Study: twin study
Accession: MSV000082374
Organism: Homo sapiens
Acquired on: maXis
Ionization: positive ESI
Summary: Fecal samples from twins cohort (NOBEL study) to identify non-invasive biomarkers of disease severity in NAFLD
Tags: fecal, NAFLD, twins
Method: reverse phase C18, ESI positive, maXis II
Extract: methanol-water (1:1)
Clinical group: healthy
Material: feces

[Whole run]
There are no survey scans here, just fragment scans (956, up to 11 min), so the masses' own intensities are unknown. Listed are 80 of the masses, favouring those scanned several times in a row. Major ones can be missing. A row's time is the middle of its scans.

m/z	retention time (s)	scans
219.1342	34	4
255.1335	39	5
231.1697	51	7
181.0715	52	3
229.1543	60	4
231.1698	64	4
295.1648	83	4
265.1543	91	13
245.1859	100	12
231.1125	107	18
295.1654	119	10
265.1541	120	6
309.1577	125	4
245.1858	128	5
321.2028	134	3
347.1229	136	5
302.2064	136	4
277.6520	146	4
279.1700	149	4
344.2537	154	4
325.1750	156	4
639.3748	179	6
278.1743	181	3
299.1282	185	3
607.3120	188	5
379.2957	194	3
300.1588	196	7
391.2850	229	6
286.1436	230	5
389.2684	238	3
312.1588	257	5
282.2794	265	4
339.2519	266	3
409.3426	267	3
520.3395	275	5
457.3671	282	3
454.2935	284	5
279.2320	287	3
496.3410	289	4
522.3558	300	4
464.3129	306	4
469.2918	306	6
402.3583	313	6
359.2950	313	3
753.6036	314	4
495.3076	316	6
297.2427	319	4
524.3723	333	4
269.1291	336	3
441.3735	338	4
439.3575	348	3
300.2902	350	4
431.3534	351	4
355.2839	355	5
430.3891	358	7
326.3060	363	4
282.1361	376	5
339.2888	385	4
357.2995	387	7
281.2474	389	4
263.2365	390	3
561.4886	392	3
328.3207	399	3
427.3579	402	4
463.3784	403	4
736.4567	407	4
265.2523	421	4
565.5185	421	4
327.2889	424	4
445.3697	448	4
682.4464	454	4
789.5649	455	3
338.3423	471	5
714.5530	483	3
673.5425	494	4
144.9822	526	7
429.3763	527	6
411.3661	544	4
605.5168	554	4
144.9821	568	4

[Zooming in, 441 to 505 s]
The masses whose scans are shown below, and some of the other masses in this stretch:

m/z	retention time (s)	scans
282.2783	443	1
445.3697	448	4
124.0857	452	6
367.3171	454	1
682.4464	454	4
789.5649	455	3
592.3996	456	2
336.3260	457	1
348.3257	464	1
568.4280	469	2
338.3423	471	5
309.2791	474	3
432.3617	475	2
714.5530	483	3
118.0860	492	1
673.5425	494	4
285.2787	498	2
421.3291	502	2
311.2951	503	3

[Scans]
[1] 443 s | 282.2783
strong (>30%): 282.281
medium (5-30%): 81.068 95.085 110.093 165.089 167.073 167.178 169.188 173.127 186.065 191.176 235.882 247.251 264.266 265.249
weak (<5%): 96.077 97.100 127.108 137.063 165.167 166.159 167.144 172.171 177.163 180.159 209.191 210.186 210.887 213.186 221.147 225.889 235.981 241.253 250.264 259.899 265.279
Low-mass fragments fit 166.159 C11H20N+, 97.100 C7H13+, 95.085 C7H11+.

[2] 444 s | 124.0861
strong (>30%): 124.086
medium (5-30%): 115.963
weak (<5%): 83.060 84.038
The ion is C6H10N3+. A better scan would help confirm this.

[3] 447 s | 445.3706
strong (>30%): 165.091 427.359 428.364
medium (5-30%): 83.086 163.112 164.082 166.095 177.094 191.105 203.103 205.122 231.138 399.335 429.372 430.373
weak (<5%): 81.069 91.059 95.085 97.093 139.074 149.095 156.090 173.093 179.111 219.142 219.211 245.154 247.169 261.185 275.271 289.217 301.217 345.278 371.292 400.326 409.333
Likely formula C29H48O3 ([M+H]+, ion C29H49O3+). Confidence 0.84. Likely class: Prenol lipids.
Peak formulas, by exact mass: 428.364 C29H48O2+• | 371.292 C25H39O2+ loss of C4H10O | 231.138 C15H19O2+ | 205.122 C13H17O2+ | 191.105 C12H15O2+ | 165.091 C10H13O2+ | 163.112 C11H15O+ | 81.069 C6H9+
Structure candidates for C29H48O3 [M+H]+, most likely first: Cc1c(C)c2c(c(C)c1O)CC(=O)C(C)(CCCC(C)CCCC(C)CCCC(C)C)O2, p=17% | Cc1c(C)c2c(c(C)c1O)CCC(C)(CCCC(C)CCCC(C)CCCC1(C)CO1)O2 (in silico), p=6% | none of these, p=77%

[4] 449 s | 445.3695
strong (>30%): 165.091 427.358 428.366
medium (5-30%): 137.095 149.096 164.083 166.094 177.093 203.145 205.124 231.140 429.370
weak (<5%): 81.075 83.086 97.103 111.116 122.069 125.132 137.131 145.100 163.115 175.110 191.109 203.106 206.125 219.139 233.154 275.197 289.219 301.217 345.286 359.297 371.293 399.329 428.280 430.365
Likely formula C29H48O3 ([M+H]+, ion C29H49O3+). Confidence 0.85. Likely class: Prenol lipids.
Peak formulas, by exact mass: 428.366 C29H48O2+• | 203.106 C13H15O2+ | 165.091 C10H13O2+ | 149.096 C10H13O+ | 137.095 C9H13O+
Structure candidates for C29H48O3 [M+H]+, most likely first: Cc1c(C)c2c(c(C)c1O)CC(=O)C(C)(CCCC(C)CCCC(C)CCCC(C)C)O2, p=4% | Cc1c(C)c2c(c(C)c1O)CCC(C)(CCCC(C)CCCC(C)CCCC(C)C=O)O2 (in silico), p=3% | Cc1c(C)c2c(c(C)c1O)CCC(C)(CCCC(C)CCCC(C)CCCC1(C)CO1)O2 (in silico), p=3% | none of these, p=90%

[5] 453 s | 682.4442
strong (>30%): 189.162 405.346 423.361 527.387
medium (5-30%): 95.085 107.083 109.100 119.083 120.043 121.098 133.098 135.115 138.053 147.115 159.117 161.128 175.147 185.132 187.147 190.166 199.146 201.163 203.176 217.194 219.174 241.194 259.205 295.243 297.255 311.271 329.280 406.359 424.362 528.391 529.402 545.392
Tentatively 7-Epizucchini factor A, CC1(COC(=O)c2ccccc2)CCC2(C)CCC3(C)C4=C(CCC3(C)C2C1)C1(C)CCC(OC(=O)c2ccc(N)cc2)C(C)(C)C1CC4O or a related isomer (C44H59NO5, [M+H]+). Confidence 0.51.
Peak formulas, by exact mass: 529.402 C37H53O2+ | 527.387 C37H51O2+ | 423.361 C30H47O+ | 406.359 C30H46+• | 311.271 C23H35+ | 297.255 C22H33+ | 259.205 C18H27O+ | 241.194 C18H25+ | 219.174 C15H23O+ | 217.194 C16H25+ | 201.163 C15H21+ | 199.146 C15H19+ | 189.162 C14H21+ | 187.147 C14H19+ | 185.132 C14H17+ | 175.147 C13H19+ | 159.117 C12H15+ | 147.115 C11H15+ | 135.115 C10H15+ | 120.043 C7H6NO+ | 95.085 C7H11+
Structure candidates for C44H59NO5 [M+H]+, most likely first: 7-Epizucchini factor A, CC1(COC(=O)c2ccccc2)CCC2(C)CCC3(C)C4=C(CCC3(C)C2C1)C1(C)CCC(OC(=O)c2ccc(N)cc2)C(C)(C)C1CC4O, p=42% | none of these, p=58%

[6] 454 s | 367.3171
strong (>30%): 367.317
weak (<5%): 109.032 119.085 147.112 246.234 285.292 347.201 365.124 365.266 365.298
The ion is C21H44NaO3+. This ion alone may not settle the call.

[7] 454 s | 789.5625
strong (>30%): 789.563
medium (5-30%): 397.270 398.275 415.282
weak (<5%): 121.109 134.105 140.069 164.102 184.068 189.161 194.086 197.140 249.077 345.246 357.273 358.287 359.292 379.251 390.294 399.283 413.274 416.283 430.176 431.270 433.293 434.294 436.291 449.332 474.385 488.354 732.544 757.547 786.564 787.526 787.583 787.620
[M+Na]+ of C48H78O7; probably CC(CCC(=O)O)C1CCC2C3C(O)CC4CC(OC(=O)CCC(C)C5CCC6C7CCC8CC(O)CCC8(C)C7CC(O)C56C)CCC4(C)C3CCC12C or a near isomer. Confidence 0.79. Likely class: Steroids and steroid derivatives.
Peak formulas, by exact mass: 789.563 C48H78NaO7+ (precursor) | 399.283 C24H40NaO3+ | 397.270 C24H38NaO3+ | 357.273 C22H38NaO2+
Structure candidates for C48H78O7 [M+Na]+, most likely first: CC(CCC(=O)O)C1CCC2C3C(O)CC4CC(OC(=O)CCC(C)C5CCC6C7CCC8CC(O)CCC8(C)C7CC(O)C56C)CCC4(C)C3CCC12C, p=17% | CC(CCC(=O)OC1CCC2(C)C(CCC3C2CC(O)C2(C)C(C(C)CCC(=O)O)CCC32)C1)C1CCC2C3CCC4CC(O)CCC4(C)C3CC(O)C12C, p=10% | CC(CCC(=O)OC1CCC2(C)C(C1)CC(O)C1C2CCC2(C)C(C(C)CCC(=O)O)CCC12)C1CCC2C3C(O)CC4CC(O)CCC4(C)C3CCC12C, p=7% | CC(CCC(=O)OC1CC2CC(O)CCC2(C)C2CCC3(C)C(C(C)CCC(=O)O)CCC3C12)C1CCC2C3C(O)CC4CC(O)CCC4(C)C3CCC12C, p=4% | CC(CCC(=O)OC1CCC2(C)C(CCC3C2CC(O)C2(C)C(C(C)CCC(=O)O)CCC32)C1)C1CCC2C3C(O)CC4CC(O)CCC4(C)C3CCC12C, p=3% | none of these, p=59%

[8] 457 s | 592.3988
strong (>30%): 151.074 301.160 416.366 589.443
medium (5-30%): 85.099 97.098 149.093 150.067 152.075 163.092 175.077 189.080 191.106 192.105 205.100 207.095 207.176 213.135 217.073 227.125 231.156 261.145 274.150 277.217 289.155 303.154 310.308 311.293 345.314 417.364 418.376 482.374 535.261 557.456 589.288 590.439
Losses from the precursor: C6H8O6 to 416.366.

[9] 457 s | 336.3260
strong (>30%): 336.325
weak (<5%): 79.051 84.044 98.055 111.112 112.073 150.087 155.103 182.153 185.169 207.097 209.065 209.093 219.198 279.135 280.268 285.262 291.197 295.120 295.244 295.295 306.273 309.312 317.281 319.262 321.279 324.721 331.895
Ion formula probably C22H42NO+.

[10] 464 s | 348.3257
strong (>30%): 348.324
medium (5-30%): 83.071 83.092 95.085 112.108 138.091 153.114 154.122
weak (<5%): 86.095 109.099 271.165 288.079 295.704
Ion formula probably C23H42NO+. Confidence 0.89.
Peak formulas, by exact mass: 348.324 C23H42NO+ (precursor) | 154.122 C9H16NO+ | 138.091 C8H12NO+ | 95.085 C7H11+ | 86.095 C5H12N+

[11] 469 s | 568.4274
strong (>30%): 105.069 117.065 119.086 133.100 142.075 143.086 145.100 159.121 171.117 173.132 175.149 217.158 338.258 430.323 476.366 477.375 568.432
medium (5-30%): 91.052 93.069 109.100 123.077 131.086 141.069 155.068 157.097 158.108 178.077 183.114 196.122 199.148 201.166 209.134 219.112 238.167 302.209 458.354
Low-mass fragments fit 173.132 C13H17+, 171.117 C13H15+, 145.100 C11H13+, 141.069 C11H9+, 131.086 C10H11+, 117.065 C4H9N2O2+, 109.100 C8H13+, 105.069 C8H9+, 93.069 C7H9+.

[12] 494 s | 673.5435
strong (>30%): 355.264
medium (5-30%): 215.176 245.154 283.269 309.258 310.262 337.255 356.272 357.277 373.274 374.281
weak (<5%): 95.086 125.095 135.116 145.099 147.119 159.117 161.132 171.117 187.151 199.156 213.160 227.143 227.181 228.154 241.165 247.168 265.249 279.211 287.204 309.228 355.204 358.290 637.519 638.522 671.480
Likely formula C42H72O6 ([M+H]+, ion C42H73O6+).

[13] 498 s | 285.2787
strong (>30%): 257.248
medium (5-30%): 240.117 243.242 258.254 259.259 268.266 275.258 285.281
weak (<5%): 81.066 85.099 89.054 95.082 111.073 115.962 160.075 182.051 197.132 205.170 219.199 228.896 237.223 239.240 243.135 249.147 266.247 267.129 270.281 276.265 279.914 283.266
Ion formula probably C18H37O2+. A better scan would help confirm this.

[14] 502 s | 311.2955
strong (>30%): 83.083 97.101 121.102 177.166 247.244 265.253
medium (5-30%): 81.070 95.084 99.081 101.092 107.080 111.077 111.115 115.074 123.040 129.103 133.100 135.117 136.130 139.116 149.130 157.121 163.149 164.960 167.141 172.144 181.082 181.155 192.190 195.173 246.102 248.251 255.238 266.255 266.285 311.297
The ion is C20H39O2+. A better scan would help confirm this.

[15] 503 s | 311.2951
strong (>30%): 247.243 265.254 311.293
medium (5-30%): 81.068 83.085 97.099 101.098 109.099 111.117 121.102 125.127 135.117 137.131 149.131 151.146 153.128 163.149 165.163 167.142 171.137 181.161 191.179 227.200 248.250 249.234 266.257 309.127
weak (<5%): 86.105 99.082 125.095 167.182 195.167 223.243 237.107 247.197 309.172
The ion is C20H39O2+. A better scan would help confirm this.

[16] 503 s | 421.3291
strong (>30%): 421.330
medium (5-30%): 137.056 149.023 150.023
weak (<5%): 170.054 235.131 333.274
Ion formula probably C24H46NaO4+. This ion alone may not settle the call.

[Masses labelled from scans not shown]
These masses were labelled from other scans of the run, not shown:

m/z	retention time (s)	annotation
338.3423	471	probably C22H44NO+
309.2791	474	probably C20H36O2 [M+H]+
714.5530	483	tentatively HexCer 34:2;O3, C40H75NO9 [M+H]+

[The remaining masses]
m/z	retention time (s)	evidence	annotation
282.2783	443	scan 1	not assigned
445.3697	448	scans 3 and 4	probably C29H48O3 [M+H]+
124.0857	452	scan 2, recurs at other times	probably C6H10N3+ (perhaps background, or a peak's tail)
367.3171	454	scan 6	probably C21H44NaO3+
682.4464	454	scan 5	tentatively 7-Epizucchini factor A or an isomer, C44H59NO5 [M+H]+
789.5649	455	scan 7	likely CC(CCC(=O)O)C1CCC2C3C(O)CC4CC(OC(=O)CCC(C)C5CCC6C7CCC8CC(O)CCC8(C)C7CC(O)C56C)CCC4(C)C3CCC12C or an isomer, C48H78O7 [M+Na]+
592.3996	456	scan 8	not assigned
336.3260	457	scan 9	tentatively C22H42NO+
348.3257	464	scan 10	tentatively C23H42NO+
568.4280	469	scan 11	not assigned
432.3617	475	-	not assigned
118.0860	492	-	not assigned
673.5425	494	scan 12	probably C42H72O6 [M+H]+
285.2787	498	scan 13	tentatively C18H37O2+
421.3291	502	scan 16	tentatively C24H46NaO4+
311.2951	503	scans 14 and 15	probably C20H39O2+